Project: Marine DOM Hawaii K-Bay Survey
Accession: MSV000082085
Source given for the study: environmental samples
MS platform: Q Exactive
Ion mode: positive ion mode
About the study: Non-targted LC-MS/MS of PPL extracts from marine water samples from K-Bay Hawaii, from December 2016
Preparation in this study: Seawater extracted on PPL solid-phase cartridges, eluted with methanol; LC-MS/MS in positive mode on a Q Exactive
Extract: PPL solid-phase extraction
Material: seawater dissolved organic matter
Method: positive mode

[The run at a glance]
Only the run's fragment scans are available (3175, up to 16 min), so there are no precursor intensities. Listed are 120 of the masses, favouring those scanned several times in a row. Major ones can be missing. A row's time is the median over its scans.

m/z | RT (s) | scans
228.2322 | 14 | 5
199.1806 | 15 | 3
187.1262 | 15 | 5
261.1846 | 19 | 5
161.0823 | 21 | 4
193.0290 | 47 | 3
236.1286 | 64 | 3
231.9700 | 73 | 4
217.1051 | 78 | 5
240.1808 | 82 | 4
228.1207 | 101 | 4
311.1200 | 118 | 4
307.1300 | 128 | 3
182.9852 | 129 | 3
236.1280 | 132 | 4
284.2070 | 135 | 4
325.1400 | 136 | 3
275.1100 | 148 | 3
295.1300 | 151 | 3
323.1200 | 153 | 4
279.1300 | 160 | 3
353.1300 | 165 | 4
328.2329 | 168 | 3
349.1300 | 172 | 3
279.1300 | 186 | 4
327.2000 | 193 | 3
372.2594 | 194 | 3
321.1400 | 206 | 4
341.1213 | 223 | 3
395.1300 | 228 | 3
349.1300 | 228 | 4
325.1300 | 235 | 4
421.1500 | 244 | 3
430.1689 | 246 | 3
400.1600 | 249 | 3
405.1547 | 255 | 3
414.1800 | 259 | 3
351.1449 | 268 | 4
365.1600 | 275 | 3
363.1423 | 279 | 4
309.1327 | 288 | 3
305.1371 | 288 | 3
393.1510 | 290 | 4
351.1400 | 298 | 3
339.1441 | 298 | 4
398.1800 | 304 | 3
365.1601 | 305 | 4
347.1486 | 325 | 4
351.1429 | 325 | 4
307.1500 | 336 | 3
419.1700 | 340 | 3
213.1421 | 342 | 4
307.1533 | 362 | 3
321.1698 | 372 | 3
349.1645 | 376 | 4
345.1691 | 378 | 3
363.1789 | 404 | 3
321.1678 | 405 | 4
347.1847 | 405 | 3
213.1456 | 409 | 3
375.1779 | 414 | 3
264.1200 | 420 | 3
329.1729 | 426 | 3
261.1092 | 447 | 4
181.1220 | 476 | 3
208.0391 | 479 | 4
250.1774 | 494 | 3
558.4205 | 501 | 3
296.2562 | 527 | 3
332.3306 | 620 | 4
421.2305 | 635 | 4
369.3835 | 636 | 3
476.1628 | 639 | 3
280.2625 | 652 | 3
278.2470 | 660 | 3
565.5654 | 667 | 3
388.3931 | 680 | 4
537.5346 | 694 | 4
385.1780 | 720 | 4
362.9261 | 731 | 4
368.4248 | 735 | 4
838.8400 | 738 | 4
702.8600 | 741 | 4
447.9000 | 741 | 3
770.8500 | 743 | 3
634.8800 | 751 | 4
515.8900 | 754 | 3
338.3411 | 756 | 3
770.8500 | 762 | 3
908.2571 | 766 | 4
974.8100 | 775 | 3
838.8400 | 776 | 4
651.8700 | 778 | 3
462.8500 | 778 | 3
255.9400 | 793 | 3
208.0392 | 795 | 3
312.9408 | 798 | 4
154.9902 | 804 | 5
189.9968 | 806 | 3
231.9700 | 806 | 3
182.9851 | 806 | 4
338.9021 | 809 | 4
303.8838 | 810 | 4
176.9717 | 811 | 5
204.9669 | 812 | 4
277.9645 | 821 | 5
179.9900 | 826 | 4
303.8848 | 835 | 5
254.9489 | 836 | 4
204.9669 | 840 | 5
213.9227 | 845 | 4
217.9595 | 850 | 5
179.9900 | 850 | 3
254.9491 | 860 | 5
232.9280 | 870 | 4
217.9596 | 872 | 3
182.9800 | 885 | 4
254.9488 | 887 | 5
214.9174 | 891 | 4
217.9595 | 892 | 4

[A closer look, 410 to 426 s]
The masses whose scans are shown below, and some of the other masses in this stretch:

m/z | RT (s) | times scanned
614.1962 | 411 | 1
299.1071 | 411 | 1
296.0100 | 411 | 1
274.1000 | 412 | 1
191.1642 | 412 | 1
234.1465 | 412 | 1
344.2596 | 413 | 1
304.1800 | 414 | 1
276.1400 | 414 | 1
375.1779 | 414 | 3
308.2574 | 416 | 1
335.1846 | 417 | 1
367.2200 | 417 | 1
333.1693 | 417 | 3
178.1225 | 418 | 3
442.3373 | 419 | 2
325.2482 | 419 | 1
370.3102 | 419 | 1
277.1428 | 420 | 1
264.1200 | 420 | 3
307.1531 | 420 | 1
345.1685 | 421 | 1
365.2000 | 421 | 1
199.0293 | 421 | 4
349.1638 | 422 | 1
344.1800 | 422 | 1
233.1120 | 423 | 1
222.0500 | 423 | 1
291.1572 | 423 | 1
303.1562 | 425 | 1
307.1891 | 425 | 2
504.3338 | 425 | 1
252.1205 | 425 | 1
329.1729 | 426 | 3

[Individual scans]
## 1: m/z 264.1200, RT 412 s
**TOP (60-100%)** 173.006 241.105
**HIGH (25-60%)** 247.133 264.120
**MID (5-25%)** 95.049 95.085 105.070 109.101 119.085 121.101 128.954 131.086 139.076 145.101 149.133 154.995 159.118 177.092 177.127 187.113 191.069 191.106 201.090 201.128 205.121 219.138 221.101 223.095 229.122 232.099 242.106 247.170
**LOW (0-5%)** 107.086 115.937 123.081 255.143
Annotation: Small ions: 121.101 C9H13+, 119.085 C9H11+, 109.101 C8H13+, 105.070 C8H9+, 95.085 C7H11+.

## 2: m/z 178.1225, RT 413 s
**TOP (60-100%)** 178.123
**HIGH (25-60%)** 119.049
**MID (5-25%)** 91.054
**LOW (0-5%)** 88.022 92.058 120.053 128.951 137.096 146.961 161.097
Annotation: The ion is C11H16NO+.
Peaks: 91.054 = C7H7+; 119.049 = C8H7O+; 178.123 = C11H16NO+ precursor

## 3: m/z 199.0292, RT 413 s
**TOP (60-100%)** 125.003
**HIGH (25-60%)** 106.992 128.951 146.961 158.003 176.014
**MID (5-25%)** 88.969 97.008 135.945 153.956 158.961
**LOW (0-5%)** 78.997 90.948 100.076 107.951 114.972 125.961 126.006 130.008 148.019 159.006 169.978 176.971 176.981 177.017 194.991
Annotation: Reads as inorganic or metal-containing ion. A better scan would help confirm this.

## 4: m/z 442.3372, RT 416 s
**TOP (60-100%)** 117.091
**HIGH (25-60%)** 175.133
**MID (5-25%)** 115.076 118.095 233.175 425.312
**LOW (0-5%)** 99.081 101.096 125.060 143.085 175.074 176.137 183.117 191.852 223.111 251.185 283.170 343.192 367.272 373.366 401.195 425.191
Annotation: Likely PPG (7), CC(O)COC(C)COC(C)COC(C)COC(C)COC(C)COC(C)CO (C21H44O8, [M+NH4]+).
Possible structures for C21H44O8 [M+NH4]+ (probability): 0.75 PPG (7), CC(O)COC(C)COC(C)COC(C)COC(C)COC(C)COC(C)CO; 0.04 CC(O)COCC(C)OCC(C)OCC(C)OCC(C)OCC(C)OCC(C)O; 0.21 something else
Peaks: 115.076 = C6H11O2+; 117.091 = C6H13O2+; 175.133 = C9H19O3+; 233.175 = C12H25O4+; 251.185 = C12H27O5+; 425.312 = C21H45O8+

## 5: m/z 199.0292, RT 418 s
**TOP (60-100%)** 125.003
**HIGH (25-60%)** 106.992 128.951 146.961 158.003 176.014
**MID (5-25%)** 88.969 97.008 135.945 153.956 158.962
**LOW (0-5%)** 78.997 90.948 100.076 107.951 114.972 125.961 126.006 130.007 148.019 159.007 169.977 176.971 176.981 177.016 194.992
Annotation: Reads as inorganic or metal-containing ion. A better scan would help confirm this.

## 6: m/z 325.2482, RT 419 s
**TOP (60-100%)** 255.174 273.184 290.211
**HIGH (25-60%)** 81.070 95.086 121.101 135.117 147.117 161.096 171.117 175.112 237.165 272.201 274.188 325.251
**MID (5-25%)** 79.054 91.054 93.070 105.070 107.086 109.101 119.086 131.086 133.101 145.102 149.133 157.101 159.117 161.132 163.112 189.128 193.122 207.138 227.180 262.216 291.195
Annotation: Tentative composition C18H33N2O3+. The call may need more than this one scan.
Peaks: 79.054 = C6H7+; 81.070 = C6H9+; 91.054 = C7H7+; 93.070 = C7H9+; 95.086 = C7H11+; 105.070 = C8H9+; 107.086 = C8H11+; 109.101 = C8H13+; 119.086 = C9H11+; 121.101 = C9H13+; 131.086 = C10H11+; 133.101 = C10H13+; 135.117 = C10H15+; 145.102 = C11H13+; 147.117 = C11H15+; 149.133 = C11H17+; 157.101 = C12H13+; 159.117 = C12H15+; 161.096 = C11H13O+; 161.132 = C12H17+; 163.112 = C11H15O+; 171.117 = C13H15+; 175.112 = C12H15O+; 193.122 = C12H17O2+; 207.138 = C13H19O2+; 227.180 = C17H23+; 262.216 = C17H28NO+; 272.201 = C18H26NO+; 290.211 = C18H28NO2+; 325.251 = C18H33N2O3+ precursor

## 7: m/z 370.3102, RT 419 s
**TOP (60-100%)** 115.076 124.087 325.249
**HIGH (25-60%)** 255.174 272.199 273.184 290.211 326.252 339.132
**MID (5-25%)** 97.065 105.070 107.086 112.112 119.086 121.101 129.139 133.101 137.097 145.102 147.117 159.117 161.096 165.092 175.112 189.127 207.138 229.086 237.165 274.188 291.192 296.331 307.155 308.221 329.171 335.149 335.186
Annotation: Small ions: 159.117 C12H15+, 147.117 C11H15+, 145.102 C11H13+, 137.097 C9H13O+, 133.101 C10H13+, 129.139 C7H17N2+, 121.101 C9H13+, 119.086 C9H11+, 112.112 C7H14N+, 107.086 C8H11+, 105.070 C8H9+.

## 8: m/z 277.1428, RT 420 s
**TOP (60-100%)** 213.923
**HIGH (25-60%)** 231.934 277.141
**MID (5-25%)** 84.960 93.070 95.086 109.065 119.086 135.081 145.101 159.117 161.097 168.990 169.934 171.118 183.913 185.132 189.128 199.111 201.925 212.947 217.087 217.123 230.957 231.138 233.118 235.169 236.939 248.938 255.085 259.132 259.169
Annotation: Tentative composition C16H21O4+. A better scan would help confirm this. Some main peaks are unassigned, so the spectrum may be mixed.

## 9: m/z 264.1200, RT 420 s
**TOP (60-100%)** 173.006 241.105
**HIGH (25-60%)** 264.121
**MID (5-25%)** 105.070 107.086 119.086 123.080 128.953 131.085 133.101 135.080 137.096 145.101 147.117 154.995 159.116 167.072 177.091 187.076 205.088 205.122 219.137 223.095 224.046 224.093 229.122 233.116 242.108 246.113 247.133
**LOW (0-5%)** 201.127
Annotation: Small ions: 137.096 C9H13O+, 133.101 C10H13+, 119.086 C9H11+, 107.086 C8H11+, 105.070 C8H9+.

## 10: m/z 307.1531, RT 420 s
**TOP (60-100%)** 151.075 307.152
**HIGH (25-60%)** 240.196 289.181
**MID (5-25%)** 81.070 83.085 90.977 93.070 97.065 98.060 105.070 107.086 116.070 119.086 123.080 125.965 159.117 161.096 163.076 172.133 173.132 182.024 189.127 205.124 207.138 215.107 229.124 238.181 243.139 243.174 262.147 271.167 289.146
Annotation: The ion is C17H23O5+.
Peaks: 81.070 = C6H9+; 83.085 = C6H11+; 93.070 = C7H9+; 97.065 = C6H9O+; 105.070 = C8H9+; 107.086 = C8H11+; 119.086 = C9H11+; 123.080 = C8H11O+; 151.075 = C9H11O2+; 159.117 = C12H15+; 161.096 = C11H13O+; 163.076 = C10H11O2+; 173.132 = C13H17+; 189.127 = C13H17O+; 207.138 = C13H19O2+; 215.107 = C14H15O2+; 229.124 = C15H17O2+; 243.139 = C16H19O2+; 307.152 = C17H23O5+ precursor

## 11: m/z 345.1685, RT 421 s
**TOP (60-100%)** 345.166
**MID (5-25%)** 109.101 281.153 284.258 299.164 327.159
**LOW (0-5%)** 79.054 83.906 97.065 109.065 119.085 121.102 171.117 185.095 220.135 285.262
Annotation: Precursor loses H2O to 327.159, CH2O2 to 299.164, CH2O2 + H2O to 281.153. Small ions: 171.117 C13H15+, 121.102 C9H13+, 119.085 C9H11+, 109.101 C8H13+, 109.065 C7H9O+, 97.065 C6H9O+, 79.054 C6H7+.

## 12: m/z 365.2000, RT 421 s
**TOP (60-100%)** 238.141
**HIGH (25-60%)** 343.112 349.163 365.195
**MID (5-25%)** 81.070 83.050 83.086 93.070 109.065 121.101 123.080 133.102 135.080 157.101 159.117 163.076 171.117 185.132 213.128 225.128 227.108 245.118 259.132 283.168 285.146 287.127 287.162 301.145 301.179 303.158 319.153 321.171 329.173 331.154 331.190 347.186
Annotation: Small ions: 171.117 C13H15+, 159.117 C12H15+, 157.101 C12H13+, 133.102 C10H13+, 121.101 C9H13+, 93.070 C7H9+, 83.086 C6H11+, 83.050 C5H7O+, 81.070 C6H9+.

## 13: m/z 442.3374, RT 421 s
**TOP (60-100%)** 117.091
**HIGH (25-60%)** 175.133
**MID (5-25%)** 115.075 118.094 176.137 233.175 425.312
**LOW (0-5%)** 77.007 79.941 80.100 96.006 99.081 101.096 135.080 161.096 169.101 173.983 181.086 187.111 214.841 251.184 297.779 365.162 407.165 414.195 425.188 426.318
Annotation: Likely PPG (7), CC(O)COC(C)COC(C)COC(C)COC(C)COC(C)COC(C)CO (C21H44O8, [M+NH4]+).
Possible structures for C21H44O8 [M+NH4]+ (probability): 0.74 PPG (7), CC(O)COC(C)COC(C)COC(C)COC(C)COC(C)COC(C)CO; 0.04 CC(O)COCC(C)OCC(C)OCC(C)OCC(C)OCC(C)OCC(C)O; 0.22 something else
Peaks: 115.075 = C6H11O2+; 117.091 = C6H13O2+; 175.133 = C9H19O3+; 233.175 = C12H25O4+; 425.312 = C21H45O8+

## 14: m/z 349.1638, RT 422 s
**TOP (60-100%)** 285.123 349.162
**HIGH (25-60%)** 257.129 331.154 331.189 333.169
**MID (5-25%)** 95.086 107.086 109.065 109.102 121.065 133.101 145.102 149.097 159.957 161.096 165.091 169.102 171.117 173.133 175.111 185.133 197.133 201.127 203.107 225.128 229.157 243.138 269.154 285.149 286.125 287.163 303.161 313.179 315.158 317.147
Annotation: Ion C19H25O6+, likely [M+H]+ of C19H24O6; structure open.
Possible structures for C19H24O6 [M+H]+ (probability): 0.20 CC(C)C1OC(=O)C=C2C3(C)CCC(O)C4(C)C(=O)OC(C34)C3OC213; 0.12 2,3-dihydro,2-hydroxypodolide, CC(C)C1OC(=O)C=C2C3(C)CC(O)CC4(C)C(=O)OC(C43)C3OC213; 0.09 CC(CO)C1OC(=O)C=C2C3(C)CCCC4(C)C(=O)OC(C43)C3OC213; 0.04 Eurycomalactone, CC1=CC(=O)C(O)C2(C)C1CC(=O)C1(C)C3C(=O)OC(C3C)C(O)C12; 0.55 something else
Peaks: 95.086 = C7H11+; 107.086 = C8H11+; 109.065 = C7H9O+; 109.102 = C8H13+; 121.065 = C8H9O+; 133.101 = C10H13+; 145.102 = C11H13+; 149.097 = C10H13O+; 161.096 = C11H13O+; 165.091 = C10H13O2+; 169.102 = C13H13+; 171.117 = C13H15+; 173.133 = C13H17+; 175.111 = C12H15O+; 185.133 = C14H17+; 197.133 = C15H17+; 201.127 = C14H17O+; 203.107 = C13H15O2+; 225.128 = C16H17O+; 243.138 = C16H19O2+; 269.154 = C18H21O2+; 285.149 = C18H21O3+; 287.163 = C18H23O3+; 303.161 = C18H23O4+; 331.154 = C19H23O5+; 349.162 = C19H25O6+ precursor

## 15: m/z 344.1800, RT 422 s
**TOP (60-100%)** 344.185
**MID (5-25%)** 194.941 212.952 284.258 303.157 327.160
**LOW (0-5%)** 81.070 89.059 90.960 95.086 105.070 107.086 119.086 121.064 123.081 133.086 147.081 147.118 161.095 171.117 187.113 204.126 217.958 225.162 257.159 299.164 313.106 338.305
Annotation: Small ions: 171.117 C13H15+, 119.086 C9H11+, 107.086 C8H11+, 105.070 C8H9+, 95.086 C7H11+, 89.059 C4H9O2+, 81.070 C6H9+.

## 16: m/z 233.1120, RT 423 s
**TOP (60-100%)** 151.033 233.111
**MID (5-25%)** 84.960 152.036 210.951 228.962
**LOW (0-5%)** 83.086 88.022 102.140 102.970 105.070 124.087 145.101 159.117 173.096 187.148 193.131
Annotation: Ion C13H17N2S+, likely [M+H]+ of C13H16N2S; structure open.
Peaks: 151.033 = C7H7N2S+; 159.117 = C12H15+; 233.111 = C13H17N2S+ precursor

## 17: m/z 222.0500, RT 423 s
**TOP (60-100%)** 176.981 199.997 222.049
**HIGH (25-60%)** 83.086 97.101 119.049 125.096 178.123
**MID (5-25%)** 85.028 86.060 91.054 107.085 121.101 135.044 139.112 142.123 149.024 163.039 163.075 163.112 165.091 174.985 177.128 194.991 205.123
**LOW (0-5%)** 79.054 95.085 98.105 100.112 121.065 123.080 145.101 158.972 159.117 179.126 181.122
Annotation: Tentative composition C8H17BrNO+. The call may need more than this one scan. Some main peaks are unassigned, so the spectrum may be mixed.

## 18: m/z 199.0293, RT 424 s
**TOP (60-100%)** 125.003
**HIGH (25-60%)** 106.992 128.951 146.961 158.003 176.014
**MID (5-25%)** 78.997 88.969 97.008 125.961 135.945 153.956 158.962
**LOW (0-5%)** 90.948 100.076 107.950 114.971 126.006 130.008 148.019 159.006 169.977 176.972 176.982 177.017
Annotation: Reads as inorganic or metal-containing ion. A better scan would help confirm this.

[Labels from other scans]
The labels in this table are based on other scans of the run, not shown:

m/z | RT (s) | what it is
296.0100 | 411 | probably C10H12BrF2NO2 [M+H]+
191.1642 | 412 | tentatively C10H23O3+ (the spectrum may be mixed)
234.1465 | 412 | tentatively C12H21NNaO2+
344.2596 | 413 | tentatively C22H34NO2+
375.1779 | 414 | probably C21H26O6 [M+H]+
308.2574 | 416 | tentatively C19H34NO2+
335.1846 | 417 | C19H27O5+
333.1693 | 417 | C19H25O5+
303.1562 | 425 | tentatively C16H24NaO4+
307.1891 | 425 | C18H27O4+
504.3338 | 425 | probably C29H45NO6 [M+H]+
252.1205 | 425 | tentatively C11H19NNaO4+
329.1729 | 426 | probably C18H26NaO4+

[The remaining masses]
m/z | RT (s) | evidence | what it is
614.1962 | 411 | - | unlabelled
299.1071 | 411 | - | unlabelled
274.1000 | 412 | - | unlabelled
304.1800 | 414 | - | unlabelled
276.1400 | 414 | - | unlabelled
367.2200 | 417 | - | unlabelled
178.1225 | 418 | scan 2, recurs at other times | C11H16NO+ (perhaps background, or a peak's tail)
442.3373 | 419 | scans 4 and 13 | likely PPG (7), C21H44O8 [M+NH4]+, usually a lab contaminant
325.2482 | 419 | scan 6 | tentatively C18H33N2O3+
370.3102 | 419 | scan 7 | unlabelled
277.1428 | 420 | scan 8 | tentatively C16H21O4+ (the spectrum may be mixed)
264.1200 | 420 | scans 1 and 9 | unlabelled
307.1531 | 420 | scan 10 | C17H23O5+
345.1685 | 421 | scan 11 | unlabelled
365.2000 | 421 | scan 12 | unlabelled
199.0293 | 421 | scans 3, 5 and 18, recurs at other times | probably an inorganic or metal-containing ion (perhaps background, or a peak's tail)
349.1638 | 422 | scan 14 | probably C19H24O6 [M+H]+
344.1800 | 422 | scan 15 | unlabelled
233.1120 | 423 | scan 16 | probably C13H16N2S [M+H]+
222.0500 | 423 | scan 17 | tentatively C8H17BrNO+ (the spectrum may be mixed)
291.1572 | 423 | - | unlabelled